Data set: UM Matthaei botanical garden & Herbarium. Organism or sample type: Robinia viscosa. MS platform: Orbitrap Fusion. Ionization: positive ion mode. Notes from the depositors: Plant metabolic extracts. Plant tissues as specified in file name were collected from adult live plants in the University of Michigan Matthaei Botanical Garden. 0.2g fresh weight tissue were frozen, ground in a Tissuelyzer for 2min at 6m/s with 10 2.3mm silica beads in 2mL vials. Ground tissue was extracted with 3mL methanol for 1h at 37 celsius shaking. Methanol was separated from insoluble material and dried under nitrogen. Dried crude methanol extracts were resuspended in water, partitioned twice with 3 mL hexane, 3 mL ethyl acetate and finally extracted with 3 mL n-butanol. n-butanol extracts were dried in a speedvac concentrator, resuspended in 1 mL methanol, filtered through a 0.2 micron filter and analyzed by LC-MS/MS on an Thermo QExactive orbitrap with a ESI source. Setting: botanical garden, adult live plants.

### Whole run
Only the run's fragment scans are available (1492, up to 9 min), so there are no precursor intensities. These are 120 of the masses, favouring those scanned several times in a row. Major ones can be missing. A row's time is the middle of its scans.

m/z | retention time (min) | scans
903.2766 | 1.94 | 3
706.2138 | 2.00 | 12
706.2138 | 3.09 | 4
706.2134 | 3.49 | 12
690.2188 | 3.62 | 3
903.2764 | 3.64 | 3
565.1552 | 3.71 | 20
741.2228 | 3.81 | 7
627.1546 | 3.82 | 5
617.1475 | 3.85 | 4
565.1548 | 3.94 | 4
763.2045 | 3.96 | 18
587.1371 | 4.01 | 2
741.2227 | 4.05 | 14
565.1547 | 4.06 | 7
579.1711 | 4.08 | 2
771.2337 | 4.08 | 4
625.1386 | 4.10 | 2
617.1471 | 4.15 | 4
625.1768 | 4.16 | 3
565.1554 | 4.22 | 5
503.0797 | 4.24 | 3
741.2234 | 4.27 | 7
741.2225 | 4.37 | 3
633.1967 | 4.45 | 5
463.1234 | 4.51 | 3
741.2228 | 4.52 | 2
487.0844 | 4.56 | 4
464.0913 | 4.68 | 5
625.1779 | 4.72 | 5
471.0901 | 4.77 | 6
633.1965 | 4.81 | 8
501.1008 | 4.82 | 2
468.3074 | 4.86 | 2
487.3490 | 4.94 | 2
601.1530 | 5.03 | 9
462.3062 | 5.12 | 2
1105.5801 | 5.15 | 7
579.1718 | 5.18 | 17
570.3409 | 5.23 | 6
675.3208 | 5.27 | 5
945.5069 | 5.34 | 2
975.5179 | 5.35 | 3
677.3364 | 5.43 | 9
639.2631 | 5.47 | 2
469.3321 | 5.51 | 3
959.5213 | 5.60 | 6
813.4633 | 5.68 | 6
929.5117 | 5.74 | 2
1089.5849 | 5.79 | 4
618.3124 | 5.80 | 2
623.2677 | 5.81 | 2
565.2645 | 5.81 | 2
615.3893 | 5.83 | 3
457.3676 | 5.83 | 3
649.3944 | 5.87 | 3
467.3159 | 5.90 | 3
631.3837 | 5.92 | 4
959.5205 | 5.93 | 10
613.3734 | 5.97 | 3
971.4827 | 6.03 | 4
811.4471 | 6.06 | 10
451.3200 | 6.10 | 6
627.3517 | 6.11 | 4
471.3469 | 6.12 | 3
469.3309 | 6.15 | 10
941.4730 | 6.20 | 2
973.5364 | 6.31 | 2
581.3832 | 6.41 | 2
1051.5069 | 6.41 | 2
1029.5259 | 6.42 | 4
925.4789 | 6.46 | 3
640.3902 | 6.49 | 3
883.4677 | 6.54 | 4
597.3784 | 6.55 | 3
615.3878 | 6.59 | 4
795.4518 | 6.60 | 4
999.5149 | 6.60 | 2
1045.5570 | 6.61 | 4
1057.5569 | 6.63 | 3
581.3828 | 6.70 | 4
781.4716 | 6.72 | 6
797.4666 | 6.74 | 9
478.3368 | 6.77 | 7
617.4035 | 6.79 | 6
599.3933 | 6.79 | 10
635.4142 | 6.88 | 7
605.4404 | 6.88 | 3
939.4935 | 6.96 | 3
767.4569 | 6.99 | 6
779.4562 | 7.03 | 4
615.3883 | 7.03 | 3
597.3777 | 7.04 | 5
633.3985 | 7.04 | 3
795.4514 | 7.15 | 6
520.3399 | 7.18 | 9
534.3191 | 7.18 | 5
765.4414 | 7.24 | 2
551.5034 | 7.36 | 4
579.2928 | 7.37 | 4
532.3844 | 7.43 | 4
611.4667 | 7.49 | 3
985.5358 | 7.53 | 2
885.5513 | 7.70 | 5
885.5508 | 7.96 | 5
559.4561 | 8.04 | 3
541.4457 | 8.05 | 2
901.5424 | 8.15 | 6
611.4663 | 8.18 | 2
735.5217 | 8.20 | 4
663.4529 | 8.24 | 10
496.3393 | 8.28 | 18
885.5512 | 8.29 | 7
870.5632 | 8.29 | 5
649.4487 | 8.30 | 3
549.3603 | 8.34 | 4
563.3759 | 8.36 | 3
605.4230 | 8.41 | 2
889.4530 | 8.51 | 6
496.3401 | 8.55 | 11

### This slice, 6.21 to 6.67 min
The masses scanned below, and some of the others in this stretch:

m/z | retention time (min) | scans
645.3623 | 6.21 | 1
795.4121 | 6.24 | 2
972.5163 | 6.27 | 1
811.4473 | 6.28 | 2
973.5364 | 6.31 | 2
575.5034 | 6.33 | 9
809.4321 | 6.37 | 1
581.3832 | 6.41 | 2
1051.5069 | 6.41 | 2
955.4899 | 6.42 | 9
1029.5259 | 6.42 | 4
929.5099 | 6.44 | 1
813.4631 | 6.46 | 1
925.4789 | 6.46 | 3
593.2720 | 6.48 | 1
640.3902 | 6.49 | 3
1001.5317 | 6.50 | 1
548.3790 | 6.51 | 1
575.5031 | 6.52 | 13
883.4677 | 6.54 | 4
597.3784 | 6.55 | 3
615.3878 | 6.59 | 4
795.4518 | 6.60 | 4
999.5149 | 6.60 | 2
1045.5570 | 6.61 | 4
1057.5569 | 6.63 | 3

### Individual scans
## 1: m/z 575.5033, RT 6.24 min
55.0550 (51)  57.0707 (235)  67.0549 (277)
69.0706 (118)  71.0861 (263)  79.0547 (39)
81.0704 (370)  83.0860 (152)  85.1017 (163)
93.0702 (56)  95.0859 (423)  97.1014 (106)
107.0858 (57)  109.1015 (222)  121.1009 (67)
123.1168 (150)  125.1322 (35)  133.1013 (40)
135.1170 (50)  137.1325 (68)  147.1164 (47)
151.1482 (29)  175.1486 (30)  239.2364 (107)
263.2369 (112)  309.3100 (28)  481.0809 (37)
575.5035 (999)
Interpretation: Likely formula C37H68O5 ([M+H-H2O]+, ion C37H67O4+). (p = 0.94). Class: Glycerolipids.
Peaks:
  m/z 575.5035 C37H67O4+ (precursor)
  m/z 263.2369 C18H31O+
  m/z 239.2364 C16H31O+
  m/z 175.1486 C13H19+
  m/z 151.1482 C11H19+
  m/z 147.1164 C11H15+
  m/z 137.1325 C10H17+
  m/z 135.1170 C10H15+
  m/z 133.1013 C10H13+
  m/z 125.1322 C9H17+
  m/z 123.1168 C9H15+
  m/z 121.1009 C9H13+
  m/z 109.1015 C8H13+
  m/z 107.0858 C8H11+
  m/z 97.1014 C7H13+
  m/z 95.0859 C7H11+
  m/z 93.0702 C7H9+
  m/z 85.1017 C6H13+
  m/z 83.0860 C6H11+
  m/z 81.0704 C6H9+
  m/z 79.0547 C6H7+
  m/z 71.0861 C5H11+
  m/z 69.0706 C5H9+
  m/z 67.0549 C5H7+
  m/z 57.0707 C4H9+
  m/z 55.0550 C4H7+

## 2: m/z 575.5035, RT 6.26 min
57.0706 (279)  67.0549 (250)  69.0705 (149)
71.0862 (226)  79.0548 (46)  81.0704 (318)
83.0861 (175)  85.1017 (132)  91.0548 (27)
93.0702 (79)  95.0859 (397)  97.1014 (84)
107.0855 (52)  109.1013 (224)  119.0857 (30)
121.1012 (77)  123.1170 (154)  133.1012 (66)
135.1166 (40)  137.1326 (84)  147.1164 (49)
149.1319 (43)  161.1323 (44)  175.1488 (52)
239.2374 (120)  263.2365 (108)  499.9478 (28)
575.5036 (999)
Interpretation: Likely formula C37H68O5 ([M+H-H2O]+, ion C37H67O4+). (p = 0.94). Class: Glycerolipids.
Peaks:
  m/z 575.5036 C37H67O4+ (precursor)
  m/z 263.2365 C18H31O+
  m/z 239.2374 C16H31O+
  m/z 175.1488 C13H19+
  m/z 161.1323 C12H17+
  m/z 149.1319 C11H17+
  m/z 147.1164 C11H15+
  m/z 137.1326 C10H17+
  m/z 135.1166 C10H15+
  m/z 133.1012 C10H13+
  m/z 123.1170 C9H15+
  m/z 121.1012 C9H13+
  m/z 119.0857 C9H11+
  m/z 109.1013 C8H13+
  m/z 107.0855 C8H11+
  m/z 97.1014 C7H13+
  m/z 95.0859 C7H11+
  m/z 93.0702 C7H9+
  m/z 91.0548 C7H7+
  m/z 85.1017 C6H13+
  m/z 83.0861 C6H11+
  m/z 81.0704 C6H9+
  m/z 79.0548 C6H7+
  m/z 71.0862 C5H11+
  m/z 69.0705 C5H9+
  m/z 67.0549 C5H7+
  m/z 57.0706 C4H9+

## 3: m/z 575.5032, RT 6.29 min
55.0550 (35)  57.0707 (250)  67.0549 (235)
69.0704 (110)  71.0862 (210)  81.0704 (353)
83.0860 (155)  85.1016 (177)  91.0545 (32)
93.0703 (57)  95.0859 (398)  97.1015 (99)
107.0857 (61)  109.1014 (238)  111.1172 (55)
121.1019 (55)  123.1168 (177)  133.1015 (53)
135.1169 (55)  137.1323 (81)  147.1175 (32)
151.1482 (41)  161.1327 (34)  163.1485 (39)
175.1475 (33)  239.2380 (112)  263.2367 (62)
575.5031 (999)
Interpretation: Likely formula C37H68O5 ([M+H-H2O]+, ion C37H67O4+). (p = 0.95). Class: Glycerolipids.
Peaks:
  m/z 575.5031 C37H67O4+ (precursor)
  m/z 263.2367 C18H31O+
  m/z 239.2380 C16H31O+
  m/z 175.1475 C13H19+
  m/z 163.1485 C12H19+
  m/z 161.1327 C12H17+
  m/z 151.1482 C11H19+
  m/z 147.1175 C11H15+
  m/z 137.1323 C10H17+
  m/z 135.1169 C10H15+
  m/z 133.1015 C10H13+
  m/z 123.1168 C9H15+
  m/z 121.1019 C9H13+
  m/z 111.1172 C8H15+
  m/z 109.1014 C8H13+
  m/z 107.0857 C8H11+
  m/z 97.1015 C7H13+
  m/z 95.0859 C7H11+
  m/z 93.0703 C7H9+
  m/z 91.0545 C7H7+
  m/z 85.1016 C6H13+
  m/z 83.0860 C6H11+
  m/z 81.0704 C6H9+
  m/z 71.0862 C5H11+
  m/z 69.0704 C5H9+
  m/z 67.0549 C5H7+
  m/z 57.0707 C4H9+
  m/z 55.0550 C4H7+

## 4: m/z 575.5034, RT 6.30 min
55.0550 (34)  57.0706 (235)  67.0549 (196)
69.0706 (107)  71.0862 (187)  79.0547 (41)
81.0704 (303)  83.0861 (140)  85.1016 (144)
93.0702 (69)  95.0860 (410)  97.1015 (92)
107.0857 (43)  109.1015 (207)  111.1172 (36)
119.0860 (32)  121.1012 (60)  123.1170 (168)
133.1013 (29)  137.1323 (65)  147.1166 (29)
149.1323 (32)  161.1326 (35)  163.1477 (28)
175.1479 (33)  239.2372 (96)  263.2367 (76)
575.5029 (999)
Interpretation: Likely formula C37H68O5 ([M+H-H2O]+, ion C37H67O4+). (p = 0.95). Class: Glycerolipids.
Peaks:
  m/z 575.5029 C37H67O4+ (precursor)
  m/z 263.2367 C18H31O+
  m/z 239.2372 C16H31O+
  m/z 175.1479 C13H19+
  m/z 163.1477 C12H19+
  m/z 161.1326 C12H17+
  m/z 149.1323 C11H17+
  m/z 147.1166 C11H15+
  m/z 137.1323 C10H17+
  m/z 133.1013 C10H13+
  m/z 123.1170 C9H15+
  m/z 121.1012 C9H13+
  m/z 119.0860 C9H11+
  m/z 111.1172 C8H15+
  m/z 109.1015 C8H13+
  m/z 107.0857 C8H11+
  m/z 97.1015 C7H13+
  m/z 95.0860 C7H11+
  m/z 93.0702 C7H9+
  m/z 85.1016 C6H13+
  m/z 83.0861 C6H11+
  m/z 81.0704 C6H9+
  m/z 79.0547 C6H7+
  m/z 71.0862 C5H11+
  m/z 69.0706 C5H9+
  m/z 67.0549 C5H7+
  m/z 57.0706 C4H9+
  m/z 55.0550 C4H7+

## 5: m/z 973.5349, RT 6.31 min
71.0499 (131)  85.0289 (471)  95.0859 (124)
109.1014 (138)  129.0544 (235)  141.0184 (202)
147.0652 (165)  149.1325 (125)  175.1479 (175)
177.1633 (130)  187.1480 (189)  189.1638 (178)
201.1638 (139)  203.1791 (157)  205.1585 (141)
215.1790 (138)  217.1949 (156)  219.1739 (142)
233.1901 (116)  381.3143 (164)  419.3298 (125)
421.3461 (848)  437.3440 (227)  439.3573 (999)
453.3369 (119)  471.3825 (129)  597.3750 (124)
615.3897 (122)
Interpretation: Likely formula C49H80O19 ([M+H]+, ion C49H81O19+). (p = 0.99).
Peaks:
  m/z 615.3897 C36H55O8+
  m/z 471.3825 C31H51O3+
  m/z 453.3369 C30H45O3+
  m/z 439.3573 C30H47O2+
  m/z 437.3440 C30H45O2+
  m/z 421.3461 C30H45O+
  m/z 419.3298 C30H43O+
  m/z 381.3143 C27H41O+
  m/z 233.1901 C16H25O+
  m/z 219.1739 C15H23O+
  m/z 217.1949 C16H25+
  m/z 215.1790 C16H23+
  m/z 205.1585 C14H21O+
  m/z 203.1791 C15H23+
  m/z 201.1638 C15H21+
  m/z 189.1638 C14H21+
  m/z 187.1480 C14H19+
  m/z 177.1633 C13H21+
  m/z 175.1479 C13H19+
  m/z 149.1325 C11H17+
  m/z 147.0652 C6H11O4+
  m/z 141.0184 C6H5O4+
  m/z 129.0544 C6H9O3+
  m/z 109.1014 C8H13+
  m/z 95.0859 C7H11+
  m/z 85.0289 C4H5O2+
  m/z 71.0499 C4H7O+

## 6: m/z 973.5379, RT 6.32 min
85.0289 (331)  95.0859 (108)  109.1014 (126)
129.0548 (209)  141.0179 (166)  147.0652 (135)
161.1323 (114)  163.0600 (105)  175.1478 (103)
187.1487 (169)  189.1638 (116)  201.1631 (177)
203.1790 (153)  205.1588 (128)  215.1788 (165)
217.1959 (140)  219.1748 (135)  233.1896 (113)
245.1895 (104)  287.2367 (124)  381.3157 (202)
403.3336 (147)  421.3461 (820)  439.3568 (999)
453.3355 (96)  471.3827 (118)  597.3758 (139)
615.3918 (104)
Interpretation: Likely formula C49H80O19 ([M+H]+, ion C49H81O19+). (p = 0.99).
Peaks:
  m/z 615.3918 C36H55O8+
  m/z 471.3827 C31H51O3+
  m/z 453.3355 C30H45O3+
  m/z 439.3568 C30H47O2+
  m/z 421.3461 C30H45O+
  m/z 381.3157 C27H41O+
  m/z 287.2367 C20H31O+
  m/z 245.1895 C17H25O+
  m/z 233.1896 C16H25O+
  m/z 219.1748 C15H23O+
  m/z 217.1959 C16H25+
  m/z 215.1788 C16H23+
  m/z 205.1588 C14H21O+
  m/z 203.1790 C15H23+
  m/z 201.1631 C15H21+
  m/z 189.1638 C14H21+
  m/z 187.1487 C14H19+
  m/z 175.1478 C13H19+
  m/z 163.0600 C6H11O5+
  m/z 161.1323 C12H17+
  m/z 147.0652 C6H11O4+
  m/z 141.0179 C6H5O4+
  m/z 129.0548 C6H9O3+
  m/z 109.1014 C8H13+
  m/z 95.0859 C7H11+
  m/z 85.0289 C4H5O2+

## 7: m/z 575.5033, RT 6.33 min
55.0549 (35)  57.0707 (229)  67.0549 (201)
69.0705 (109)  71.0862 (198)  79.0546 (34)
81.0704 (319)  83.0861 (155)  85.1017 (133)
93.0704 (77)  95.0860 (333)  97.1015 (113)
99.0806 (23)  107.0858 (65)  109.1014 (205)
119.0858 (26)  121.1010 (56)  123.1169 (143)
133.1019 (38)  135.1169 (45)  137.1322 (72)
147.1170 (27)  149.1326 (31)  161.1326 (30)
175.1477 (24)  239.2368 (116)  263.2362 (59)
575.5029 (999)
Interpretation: Likely formula C37H68O5 ([M+H-H2O]+, ion C37H67O4+). (p = 0.95). Class: Glycerolipids.
Peaks:
  m/z 575.5029 C37H67O4+ (precursor)
  m/z 263.2362 C18H31O+
  m/z 239.2368 C16H31O+
  m/z 175.1477 C13H19+
  m/z 161.1326 C12H17+
  m/z 149.1326 C11H17+
  m/z 147.1170 C11H15+
  m/z 137.1322 C10H17+
  m/z 135.1169 C10H15+
  m/z 133.1019 C10H13+
  m/z 123.1169 C9H15+
  m/z 121.1010 C9H13+
  m/z 119.0858 C9H11+
  m/z 109.1014 C8H13+
  m/z 107.0858 C8H11+
  m/z 99.0806 C6H11O+
  m/z 97.1015 C7H13+
  m/z 95.0860 C7H11+
  m/z 93.0704 C7H9+
  m/z 85.1017 C6H13+
  m/z 83.0861 C6H11+
  m/z 81.0704 C6H9+
  m/z 79.0546 C6H7+
  m/z 71.0862 C5H11+
  m/z 69.0705 C5H9+
  m/z 67.0549 C5H7+
  m/z 57.0707 C4H9+
  m/z 55.0549 C4H7+

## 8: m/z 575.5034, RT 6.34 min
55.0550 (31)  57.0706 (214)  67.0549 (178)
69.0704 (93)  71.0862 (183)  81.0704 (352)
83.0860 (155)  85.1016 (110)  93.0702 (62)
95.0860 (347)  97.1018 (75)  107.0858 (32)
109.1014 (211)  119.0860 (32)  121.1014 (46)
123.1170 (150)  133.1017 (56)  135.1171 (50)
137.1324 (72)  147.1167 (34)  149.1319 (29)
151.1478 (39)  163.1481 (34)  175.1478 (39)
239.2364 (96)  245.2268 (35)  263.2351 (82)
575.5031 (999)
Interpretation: Likely formula C37H68O5 ([M+H-H2O]+, ion C37H67O4+). (p = 0.95). Class: Glycerolipids.
Peaks:
  m/z 575.5031 C37H67O4+ (precursor)
  m/z 245.2268 C18H29+
  m/z 239.2364 C16H31O+
  m/z 175.1478 C13H19+
  m/z 163.1481 C12H19+
  m/z 151.1478 C11H19+
  m/z 149.1319 C11H17+
  m/z 147.1167 C11H15+
  m/z 137.1324 C10H17+
  m/z 135.1171 C10H15+
  m/z 133.1017 C10H13+
  m/z 123.1170 C9H15+
  m/z 121.1014 C9H13+
  m/z 119.0860 C9H11+
  m/z 109.1014 C8H13+
  m/z 107.0858 C8H11+
  m/z 97.1018 C7H13+
  m/z 95.0860 C7H11+
  m/z 93.0702 C7H9+
  m/z 85.1016 C6H13+
  m/z 83.0860 C6H11+
  m/z 81.0704 C6H9+
  m/z 71.0862 C5H11+
  m/z 69.0704 C5H9+
  m/z 67.0549 C5H7+
  m/z 57.0706 C4H9+
  m/z 55.0550 C4H7+

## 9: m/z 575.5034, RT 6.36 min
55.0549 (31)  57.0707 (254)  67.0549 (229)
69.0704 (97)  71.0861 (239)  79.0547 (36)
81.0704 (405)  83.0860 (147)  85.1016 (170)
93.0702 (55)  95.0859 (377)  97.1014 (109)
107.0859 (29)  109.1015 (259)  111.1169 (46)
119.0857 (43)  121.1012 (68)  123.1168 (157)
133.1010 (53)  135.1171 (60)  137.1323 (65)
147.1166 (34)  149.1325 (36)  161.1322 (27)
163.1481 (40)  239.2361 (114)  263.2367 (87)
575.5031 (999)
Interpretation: Likely formula C37H68O5 ([M+H-H2O]+, ion C37H67O4+). (p = 0.95). Class: Glycerolipids.
Peaks:
  m/z 575.5031 C37H67O4+ (precursor)
  m/z 263.2367 C18H31O+
  m/z 239.2361 C16H31O+
  m/z 163.1481 C12H19+
  m/z 161.1322 C12H17+
  m/z 149.1325 C11H17+
  m/z 147.1166 C11H15+
  m/z 137.1323 C10H17+
  m/z 135.1171 C10H15+
  m/z 133.1010 C10H13+
  m/z 123.1168 C9H15+
  m/z 121.1012 C9H13+
  m/z 119.0857 C9H11+
  m/z 111.1169 C8H15+
  m/z 109.1015 C8H13+
  m/z 107.0859 C8H11+
  m/z 97.1014 C7H13+
  m/z 95.0859 C7H11+
  m/z 93.0702 C7H9+
  m/z 85.1016 C6H13+
  m/z 83.0860 C6H11+
  m/z 81.0704 C6H9+
  m/z 79.0547 C6H7+
  m/z 71.0861 C5H11+
  m/z 69.0704 C5H9+
  m/z 67.0549 C5H7+
  m/z 57.0707 C4H9+
  m/z 55.0549 C4H7+

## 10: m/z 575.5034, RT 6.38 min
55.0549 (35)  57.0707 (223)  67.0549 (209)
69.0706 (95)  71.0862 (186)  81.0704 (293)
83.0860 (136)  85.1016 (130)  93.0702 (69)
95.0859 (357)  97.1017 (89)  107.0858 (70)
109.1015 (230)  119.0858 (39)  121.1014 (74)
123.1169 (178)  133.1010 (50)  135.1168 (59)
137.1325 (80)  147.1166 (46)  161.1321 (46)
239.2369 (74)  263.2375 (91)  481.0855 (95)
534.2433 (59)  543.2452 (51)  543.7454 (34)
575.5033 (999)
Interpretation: Likely formula C37H68O5 ([M+H-H2O]+, ion C37H67O4+). (p = 0.94). Class: Glycerolipids.
Peaks:
  m/z 575.5033 C37H67O4+ (precursor)
  m/z 263.2375 C18H31O+
  m/z 239.2369 C16H31O+
  m/z 161.1321 C12H17+
  m/z 147.1166 C11H15+
  m/z 137.1325 C10H17+
  m/z 135.1168 C10H15+
  m/z 133.1010 C10H13+
  m/z 123.1169 C9H15+
  m/z 121.1014 C9H13+
  m/z 119.0858 C9H11+
  m/z 109.1015 C8H13+
  m/z 107.0858 C8H11+
  m/z 97.1017 C7H13+
  m/z 95.0859 C7H11+
  m/z 93.0702 C7H9+
  m/z 85.1016 C6H13+
  m/z 83.0860 C6H11+
  m/z 81.0704 C6H9+
  m/z 71.0862 C5H11+
  m/z 69.0706 C5H9+
  m/z 67.0549 C5H7+
  m/z 57.0707 C4H9+
  m/z 55.0549 C4H7+

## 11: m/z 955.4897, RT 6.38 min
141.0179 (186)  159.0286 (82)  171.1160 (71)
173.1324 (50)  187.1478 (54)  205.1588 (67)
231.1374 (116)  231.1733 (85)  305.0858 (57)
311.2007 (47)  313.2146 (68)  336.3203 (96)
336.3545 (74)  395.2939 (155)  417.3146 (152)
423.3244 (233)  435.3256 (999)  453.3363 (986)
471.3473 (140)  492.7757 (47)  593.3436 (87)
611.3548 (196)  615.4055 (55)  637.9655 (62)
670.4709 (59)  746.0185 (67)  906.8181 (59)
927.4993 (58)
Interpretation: Composition C48H75O19+; not identified further. (p = 0.95).
Peaks:
  m/z 927.4993 C47H75O18+
  m/z 471.3473 C30H47O4+
  m/z 453.3363 C30H45O3+
  m/z 435.3256 C30H43O2+
  m/z 423.3244 C29H43O2+
  m/z 417.3146 C30H41O+
  m/z 395.2939 C27H39O2+
  m/z 311.2007 C21H27O2+
  m/z 305.0858 C12H17O9+
  m/z 231.1374 C15H19O2+
  m/z 205.1588 C14H21O+
  m/z 187.1478 C14H19+
  m/z 173.1324 C13H17+
  m/z 171.1160 C13H15+
  m/z 159.0286 C6H7O5+
  m/z 141.0179 C6H5O4+

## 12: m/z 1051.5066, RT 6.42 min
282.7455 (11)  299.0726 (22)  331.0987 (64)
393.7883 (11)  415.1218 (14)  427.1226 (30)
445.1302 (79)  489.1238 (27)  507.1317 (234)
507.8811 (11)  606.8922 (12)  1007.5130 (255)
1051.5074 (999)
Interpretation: Composition C51H80NaO21+; not identified further. (p = 0.96). Class: Prenol lipids.
Peaks:
  m/z 1051.5074 C51H80NaO21+ (precursor)
  m/z 507.1317 C18H28NaO15+
  m/z 331.0987 C12H20NaO9+
  m/z 299.0726 C11H16NaO8+

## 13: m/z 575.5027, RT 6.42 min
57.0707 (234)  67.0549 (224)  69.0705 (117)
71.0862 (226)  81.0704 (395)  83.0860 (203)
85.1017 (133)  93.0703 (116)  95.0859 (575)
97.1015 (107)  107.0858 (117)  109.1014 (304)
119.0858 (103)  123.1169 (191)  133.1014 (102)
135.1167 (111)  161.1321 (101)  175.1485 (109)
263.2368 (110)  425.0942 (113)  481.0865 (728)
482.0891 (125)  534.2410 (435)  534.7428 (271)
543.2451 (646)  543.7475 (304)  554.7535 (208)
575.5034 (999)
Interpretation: Best ion formula, uncertain: C37H67O4+. This scan alone may not settle the call. (p = 0.80).
Peaks:
  m/z 575.5034 C37H67O4+ (precursor)
  m/z 263.2368 C18H31O+
  m/z 175.1485 C13H19+
  m/z 161.1321 C12H17+
  m/z 135.1167 C10H15+
  m/z 133.1014 C10H13+
  m/z 123.1169 C9H15+
  m/z 119.0858 C9H11+
  m/z 109.1014 C8H13+
  m/z 107.0858 C8H11+
  m/z 97.1015 C7H13+
  m/z 95.0859 C7H11+
  m/z 93.0703 C7H9+
  m/z 85.1017 C6H13+
  m/z 83.0860 C6H11+
  m/z 81.0704 C6H9+
  m/z 71.0862 C5H11+
  m/z 69.0705 C5H9+
  m/z 67.0549 C5H7+
  m/z 57.0707 C4H9+

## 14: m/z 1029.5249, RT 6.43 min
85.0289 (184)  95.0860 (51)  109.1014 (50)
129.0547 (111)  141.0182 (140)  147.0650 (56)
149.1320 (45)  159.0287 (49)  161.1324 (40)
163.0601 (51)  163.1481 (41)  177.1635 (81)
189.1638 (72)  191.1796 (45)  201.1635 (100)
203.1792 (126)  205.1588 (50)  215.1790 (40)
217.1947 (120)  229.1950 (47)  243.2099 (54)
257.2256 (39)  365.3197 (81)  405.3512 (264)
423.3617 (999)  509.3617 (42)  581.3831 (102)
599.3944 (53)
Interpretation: [M+H]+ of C51H80O21; probably Pisumsaponin I, CC1OC(OC2C(OC3C(OC4CCC5(C)C(CCC6(C)C5CC=C5C7CC(C)(C)CC(OC(=O)CC(=O)O)C7(C)CCC56C)C4(C)CO)OC(C(=O)O)C(O)C3O)OC(CO)C(O)C2O)C(O)C(O)C1O or a near isomer. (p = 0.84). Class: Prenol lipids.
Ranked candidates for C51H80O21 [M+H]+:
  Pisumsaponin I, CC1OC(OC2C(OC3C(OC4CCC5(C)C(CCC6(C)C5CC=C5C7CC(C)(C)CC(OC(=O)CC(=O)O)C7(C)CCC56C)C4(C)CO)OC(C(=O)O)C(O)C3O)OC(CO)C(O)C2O)C(O)C(O)C1O: 8%
  3-(4'O-Malonyl)Rha(1-2)Gal(1-2)GluA-Soyasaponenol B( NMR), CC1OC(OC2C(OC3C(OC4CCC5(C)C(CCC6(C)C5CC=C5C7CC(C)(C)CC(O)C7(C)CCC56C)C4(C)CO)OC(C(=O)O)C(O)C3O)OC(CO)C(O)C2O)C(O)C(O)C1OC(=O)CC(=O)O: 6%
  other: 86%
Peaks:
  m/z 599.3944 C36H55O7+
  m/z 581.3831 C36H53O6+
  m/z 509.3617 C33H49O4+
  m/z 423.3617 C30H47O+
  m/z 405.3512 C30H45+
  m/z 365.3197 C27H41+
  m/z 243.2099 C18H27+
  m/z 229.1950 C17H25+
  m/z 217.1947 C16H25+
  m/z 205.1588 C14H21O+
  m/z 203.1792 C15H23+
  m/z 201.1635 C15H21+
  m/z 191.1796 C14H23+
  m/z 189.1638 C14H21+
  m/z 177.1635 C13H21+
  m/z 163.1481 C12H19+
  m/z 163.0601 C6H11O5+
  m/z 159.0287 C6H7O5+
  m/z 149.1320 C11H17+
  m/z 147.0650 C6H11O4+
  m/z 141.0182 C6H5O4+
  m/z 129.0547 C6H9O3+
  m/z 109.1014 C8H13+
  m/z 95.0860 C7H11+
  m/z 85.0289 C4H5O2+

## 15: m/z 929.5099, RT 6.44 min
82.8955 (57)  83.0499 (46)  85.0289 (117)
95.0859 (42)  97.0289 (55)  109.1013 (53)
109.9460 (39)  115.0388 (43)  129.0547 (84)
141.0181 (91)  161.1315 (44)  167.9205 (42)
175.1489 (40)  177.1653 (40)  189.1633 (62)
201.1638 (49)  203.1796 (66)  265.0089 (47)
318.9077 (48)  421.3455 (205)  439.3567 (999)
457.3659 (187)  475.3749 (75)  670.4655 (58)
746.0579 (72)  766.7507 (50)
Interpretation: Likely formula C47H76O18 ([M+H]+, ion C47H77O18+). (p = 0.84).
Ranked candidates for C47H76O18 [M+H]+:
  CC1OC(OC2C(OC3C(OC4CCC5(C)C(CCC6(C)C5CC=C5C7CC(C)(CO)CC(O)C7(C)CCC56C)C4(C)CO)OC(C(=O)O)C(O)C3O)OCC(O)C2O)C(O)C(O)C1O: 28%
  CC1OC(OC2C(OC3C(OC4CCC5(C)C(CCC6(C)C5CC=C5C7CC(C)(C)C(O)C(O)C7(C)CCC56C)C4(C)CO)OC(C(=O)O)C(O)C3O)OCC(O)C2O)C(O)C(O)C1O: 5%
  other: 67%
Peaks:
  m/z 457.3659 C30H49O3+
  m/z 439.3567 C30H47O2+
  m/z 421.3455 C30H45O+
  m/z 203.1796 C15H23+
  m/z 201.1638 C15H21+
  m/z 189.1633 C14H21+
  m/z 175.1489 C13H19+
  m/z 141.0181 C6H5O4+
  m/z 129.0547 C6H9O3+
  m/z 115.0388 C5H7O3+
  m/z 109.1013 C8H13+
  m/z 97.0289 C5H5O2+
  m/z 95.0859 C7H11+
  m/z 85.0289 C4H5O2+
  m/z 83.0499 C5H7O+

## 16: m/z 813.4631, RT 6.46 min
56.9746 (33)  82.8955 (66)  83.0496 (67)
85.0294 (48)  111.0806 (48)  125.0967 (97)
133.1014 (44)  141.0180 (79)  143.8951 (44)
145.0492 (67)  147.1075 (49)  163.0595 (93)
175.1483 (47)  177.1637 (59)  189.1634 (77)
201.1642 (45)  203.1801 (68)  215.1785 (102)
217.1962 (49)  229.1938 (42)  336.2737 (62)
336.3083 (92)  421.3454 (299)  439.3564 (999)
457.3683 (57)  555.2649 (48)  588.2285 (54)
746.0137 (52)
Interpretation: [M+H]+ of C42H68O15; a weak lead is Kudzusaponin SA1, CC1(C)CC2C3=CCC4C5(C)CCC(OC6OC(C(=O)O)C(O)C(O)C6OC6OC(CO)C(O)C(O)C6O)C(C)(CO)C5CCC4(C)C3(C)CCC2(C)C(O)C1O or something close to it. (p = 0.52).
Peaks:
  m/z 555.2649 C24H43O14+
  m/z 457.3683 C30H49O3+
  m/z 439.3564 C30H47O2+
  m/z 421.3454 C30H45O+
  m/z 217.1962 C16H25+
  m/z 215.1785 C16H23+
  m/z 203.1801 C15H23+
  m/z 201.1642 C15H21+
  m/z 189.1634 C14H21+
  m/z 177.1637 C13H21+
  m/z 175.1483 C13H19+
  m/z 163.0595 C6H11O5+
  m/z 145.0492 C6H9O4+
  m/z 141.0180 C6H5O4+
  m/z 133.1014 C10H13+
  m/z 125.0967 C8H13O+
  m/z 111.0806 C7H11O+
  m/z 85.0294 C4H5O2+
  m/z 83.0496 C5H7O+

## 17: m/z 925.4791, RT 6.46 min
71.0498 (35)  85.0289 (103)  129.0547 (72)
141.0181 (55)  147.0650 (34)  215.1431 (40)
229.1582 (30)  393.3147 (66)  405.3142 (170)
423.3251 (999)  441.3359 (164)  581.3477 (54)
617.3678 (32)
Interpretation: Composition C47H73O18+; not identified further. (p = 0.98).
Peaks:
  m/z 581.3477 C35H49O7+
  m/z 441.3359 C29H45O3+
  m/z 423.3251 C29H43O2+
  m/z 405.3142 C29H41O+
  m/z 393.3147 C28H41O+
  m/z 215.1431 C15H19O+
  m/z 141.0181 C6H5O4+
  m/z 129.0547 C6H9O3+
  m/z 85.0289 C4H5O2+

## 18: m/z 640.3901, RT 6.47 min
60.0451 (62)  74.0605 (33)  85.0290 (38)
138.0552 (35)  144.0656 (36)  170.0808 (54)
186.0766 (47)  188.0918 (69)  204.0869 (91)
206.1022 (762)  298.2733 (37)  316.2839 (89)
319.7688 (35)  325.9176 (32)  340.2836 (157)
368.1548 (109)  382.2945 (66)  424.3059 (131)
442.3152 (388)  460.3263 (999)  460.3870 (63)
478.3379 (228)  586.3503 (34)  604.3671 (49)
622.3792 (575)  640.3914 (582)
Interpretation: Likely formula C30H57NO13 ([M+H]+, ion C30H58NO13+). (p = 0.98).
Ranked candidates for C30H57NO13 [M+H]+:
  CCCCCCCCCCCCC(O)C=CC(O)C(N)C(O)C1OC(CO)C(OC2OC(CO)C(O)C(O)C2O)C(O)C1O: 8%
  CCCCCCCCCCCCCC=CC(O)C(N)C(O)C1(CO)OC(OC2C(CO)OC(O)C(O)C2O)C(O)C(O)C1O: 6%
  other: 86%
Peaks:
  m/z 640.3914 C30H58NO13+ (precursor)
  m/z 622.3792 C30H56NO12+
  m/z 604.3671 C30H54NO11+
  m/z 478.3379 C24H48NO8+
  m/z 460.3263 C24H46NO7+
  m/z 442.3152 C24H44NO6+
  m/z 382.2945 C22H40NO4+
  m/z 368.1548 C14H26NO10+
  m/z 340.2836 C20H38NO3+
  m/z 316.2839 C18H38NO3+
  m/z 206.1022 C8H16NO5+
  m/z 204.0869 C8H14NO5+
  m/z 188.0918 C8H14NO4+
  m/z 186.0766 C8H12NO4+
  m/z 170.0808 C8H12NO3+
  m/z 60.0451 C2H6NO+

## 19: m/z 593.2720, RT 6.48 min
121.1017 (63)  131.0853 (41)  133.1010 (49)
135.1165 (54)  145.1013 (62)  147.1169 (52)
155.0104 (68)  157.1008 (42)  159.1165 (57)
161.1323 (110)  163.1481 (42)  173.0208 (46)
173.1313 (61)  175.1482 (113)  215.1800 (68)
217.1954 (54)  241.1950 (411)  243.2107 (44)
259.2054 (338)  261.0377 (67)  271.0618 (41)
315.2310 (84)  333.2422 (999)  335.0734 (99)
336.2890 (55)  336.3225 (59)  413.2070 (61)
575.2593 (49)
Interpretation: Likely the lipid LPI 18:4 (C27H45O12P, [M+H]+). (p = 0.82).
Peaks:
  m/z 575.2593 C27H44O11P+
  m/z 413.2070 C21H34O6P+
  m/z 335.0734 C9H20O11P+
  m/z 333.2422 C21H33O3+
  m/z 315.2310 C21H31O2+
  m/z 261.0377 C6H14O9P+
  m/z 259.2054 C18H27O+
  m/z 243.2107 C18H27+
  m/z 241.1950 C18H25+
  m/z 217.1954 C16H25+
  m/z 215.1800 C16H23+
  m/z 175.1482 C13H19+
  m/z 173.0208 C3H10O6P+
  m/z 163.1481 C12H19+
  m/z 161.1323 C12H17+
  m/z 159.1165 C12H15+
  m/z 157.1008 C12H13+
  m/z 155.0104 C3H8O5P+
  m/z 147.1169 C11H15+
  m/z 145.1013 C11H13+
  m/z 135.1165 C10H15+
  m/z 133.1010 C10H13+
  m/z 131.0853 C10H11+
  m/z 121.1017 C9H13+

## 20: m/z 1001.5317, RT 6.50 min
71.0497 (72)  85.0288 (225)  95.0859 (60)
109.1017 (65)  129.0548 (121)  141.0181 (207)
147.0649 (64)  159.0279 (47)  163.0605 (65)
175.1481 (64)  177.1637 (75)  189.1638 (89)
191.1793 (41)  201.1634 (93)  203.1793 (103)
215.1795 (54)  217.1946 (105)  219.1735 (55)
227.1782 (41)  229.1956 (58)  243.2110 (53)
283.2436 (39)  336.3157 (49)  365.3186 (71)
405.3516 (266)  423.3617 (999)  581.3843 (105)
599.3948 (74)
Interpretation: Likely formula C50H80O20 ([M+H]+, ion C50H81O20+). (p = 0.95).
Peaks:
  m/z 599.3948 C36H55O7+
  m/z 581.3843 C36H53O6+
  m/z 423.3617 C30H47O+
  m/z 405.3516 C30H45+
  m/z 365.3186 C27H41+
  m/z 243.2110 C18H27+
  m/z 229.1956 C17H25+
  m/z 219.1735 C15H23O+
  m/z 217.1946 C16H25+
  m/z 215.1795 C16H23+
  m/z 203.1793 C15H23+
  m/z 201.1634 C15H21+
  m/z 191.1793 C14H23+
  m/z 189.1638 C14H21+
  m/z 177.1637 C13H21+
  m/z 175.1481 C13H19+
  m/z 163.0605 C6H11O5+
  m/z 147.0649 C6H11O4+
  m/z 141.0181 C6H5O4+
  m/z 129.0548 C6H9O3+
  m/z 109.1017 C8H13+
  m/z 95.0859 C7H11+
  m/z 85.0288 C4H5O2+
  m/z 71.0497 C4H7O+

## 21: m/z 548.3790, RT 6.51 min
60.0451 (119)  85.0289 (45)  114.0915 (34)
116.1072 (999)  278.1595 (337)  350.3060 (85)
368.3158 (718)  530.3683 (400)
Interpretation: Likely formula C28H53NO9 ([M+H]+, ion C28H54NO9+). (p = 0.97).
Peaks:
  m/z 530.3683 C28H52NO8+
  m/z 368.3158 C22H42NO3+
  m/z 350.3060 C22H40NO2+
  m/z 278.1595 C12H24NO6+
  m/z 116.1072 C6H14NO+
  m/z 85.0289 C4H5O2+
  m/z 60.0451 C2H6NO+

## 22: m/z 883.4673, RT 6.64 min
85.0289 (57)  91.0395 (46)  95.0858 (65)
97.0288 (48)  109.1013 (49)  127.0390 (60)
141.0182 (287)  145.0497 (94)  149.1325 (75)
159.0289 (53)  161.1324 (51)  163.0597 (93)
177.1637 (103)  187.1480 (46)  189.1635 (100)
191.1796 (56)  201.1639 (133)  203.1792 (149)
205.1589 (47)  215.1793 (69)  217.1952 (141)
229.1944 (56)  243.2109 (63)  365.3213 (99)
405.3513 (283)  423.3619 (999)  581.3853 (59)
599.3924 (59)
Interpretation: Likely formula C45H70O17 ([M+H]+, ion C45H71O17+). (p = 0.82).
Peaks:
  m/z 599.3924 C36H55O7+
  m/z 581.3853 C36H53O6+
  m/z 423.3619 C30H47O+
  m/z 405.3513 C30H45+
  m/z 365.3213 C27H41+
  m/z 243.2109 C18H27+
  m/z 229.1944 C17H25+
  m/z 217.1952 C16H25+
  m/z 215.1793 C16H23+
  m/z 205.1589 C14H21O+
  m/z 203.1792 C15H23+
  m/z 201.1639 C15H21+
  m/z 191.1796 C14H23+
  m/z 189.1635 C14H21+
  m/z 187.1480 C14H19+
  m/z 177.1637 C13H21+
  m/z 163.0597 C6H11O5+
  m/z 161.1324 C12H17+
  m/z 159.0289 C6H7O5+
  m/z 149.1325 C11H17+
  m/z 145.0497 C6H9O4+
  m/z 141.0182 C6H5O4+
  m/z 127.0390 C6H7O3+
  m/z 109.1013 C8H13+
  m/z 97.0288 C5H5O2+
  m/z 95.0858 C7H11+
  m/z 91.0395 C3H7O3+
  m/z 85.0289 C4H5O2+

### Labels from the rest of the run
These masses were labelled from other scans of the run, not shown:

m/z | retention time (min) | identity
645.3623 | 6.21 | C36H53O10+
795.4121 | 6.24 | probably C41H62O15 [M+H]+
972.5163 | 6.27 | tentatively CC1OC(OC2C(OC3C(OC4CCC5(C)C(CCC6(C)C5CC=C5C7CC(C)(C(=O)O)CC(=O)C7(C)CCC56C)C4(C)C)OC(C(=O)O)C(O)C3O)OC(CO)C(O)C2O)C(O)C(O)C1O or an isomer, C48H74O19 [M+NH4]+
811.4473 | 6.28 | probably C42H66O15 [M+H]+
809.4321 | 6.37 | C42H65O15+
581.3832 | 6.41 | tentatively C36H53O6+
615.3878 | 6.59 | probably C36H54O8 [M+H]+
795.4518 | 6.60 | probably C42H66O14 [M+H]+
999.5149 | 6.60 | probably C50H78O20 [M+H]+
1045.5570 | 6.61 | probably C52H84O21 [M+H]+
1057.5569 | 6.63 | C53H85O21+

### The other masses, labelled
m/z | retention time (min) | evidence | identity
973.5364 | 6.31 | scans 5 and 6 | probably C49H80O19 [M+H]+
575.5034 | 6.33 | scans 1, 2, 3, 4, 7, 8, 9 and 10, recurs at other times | probably C37H68O5 [M+H-H2O]+ (perhaps background, or a peak's tail)
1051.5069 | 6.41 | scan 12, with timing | probably [M+Na]+ of the molecule that gives 1029.5259 (likely Pisumsaponin I or an isomer)
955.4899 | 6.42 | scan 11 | C48H75O19+
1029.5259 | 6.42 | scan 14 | likely Pisumsaponin I or an isomer, C51H80O21 [M+H]+
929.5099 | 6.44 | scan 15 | probably C47H76O18 [M+H]+
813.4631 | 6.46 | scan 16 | tentatively Kudzusaponin SA1 or an isomer, C42H68O15 [M+H]+
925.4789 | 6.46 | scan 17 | C47H73O18+
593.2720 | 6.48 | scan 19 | likely LPI 18:4, C27H45O12P [M+H]+
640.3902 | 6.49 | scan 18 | probably C30H57NO13 [M+H]+
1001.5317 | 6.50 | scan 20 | probably C50H80O20 [M+H]+
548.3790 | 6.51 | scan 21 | probably C28H53NO9 [M+H]+
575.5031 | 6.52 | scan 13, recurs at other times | tentatively C37H67O4+ (perhaps background, or a peak's tail)
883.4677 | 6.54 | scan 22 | probably C45H70O17 [M+H]+
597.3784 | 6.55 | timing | probably [M+H-H2O]+ of the molecule that gives 615.3878 (C36H54O8)

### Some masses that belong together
- At 6.42 min, 2 masses probably come from one molecule, likely Pisumsaponin I or an isomer (C51H80O21): 1029.5259 [M+H]+ and 1051.5069 [M+Na]+.
- At 6.59 min, 2 masses probably come from one molecule, C36H54O8: 615.3878 [M+H]+ and 597.3784 [M+H-H2O]+.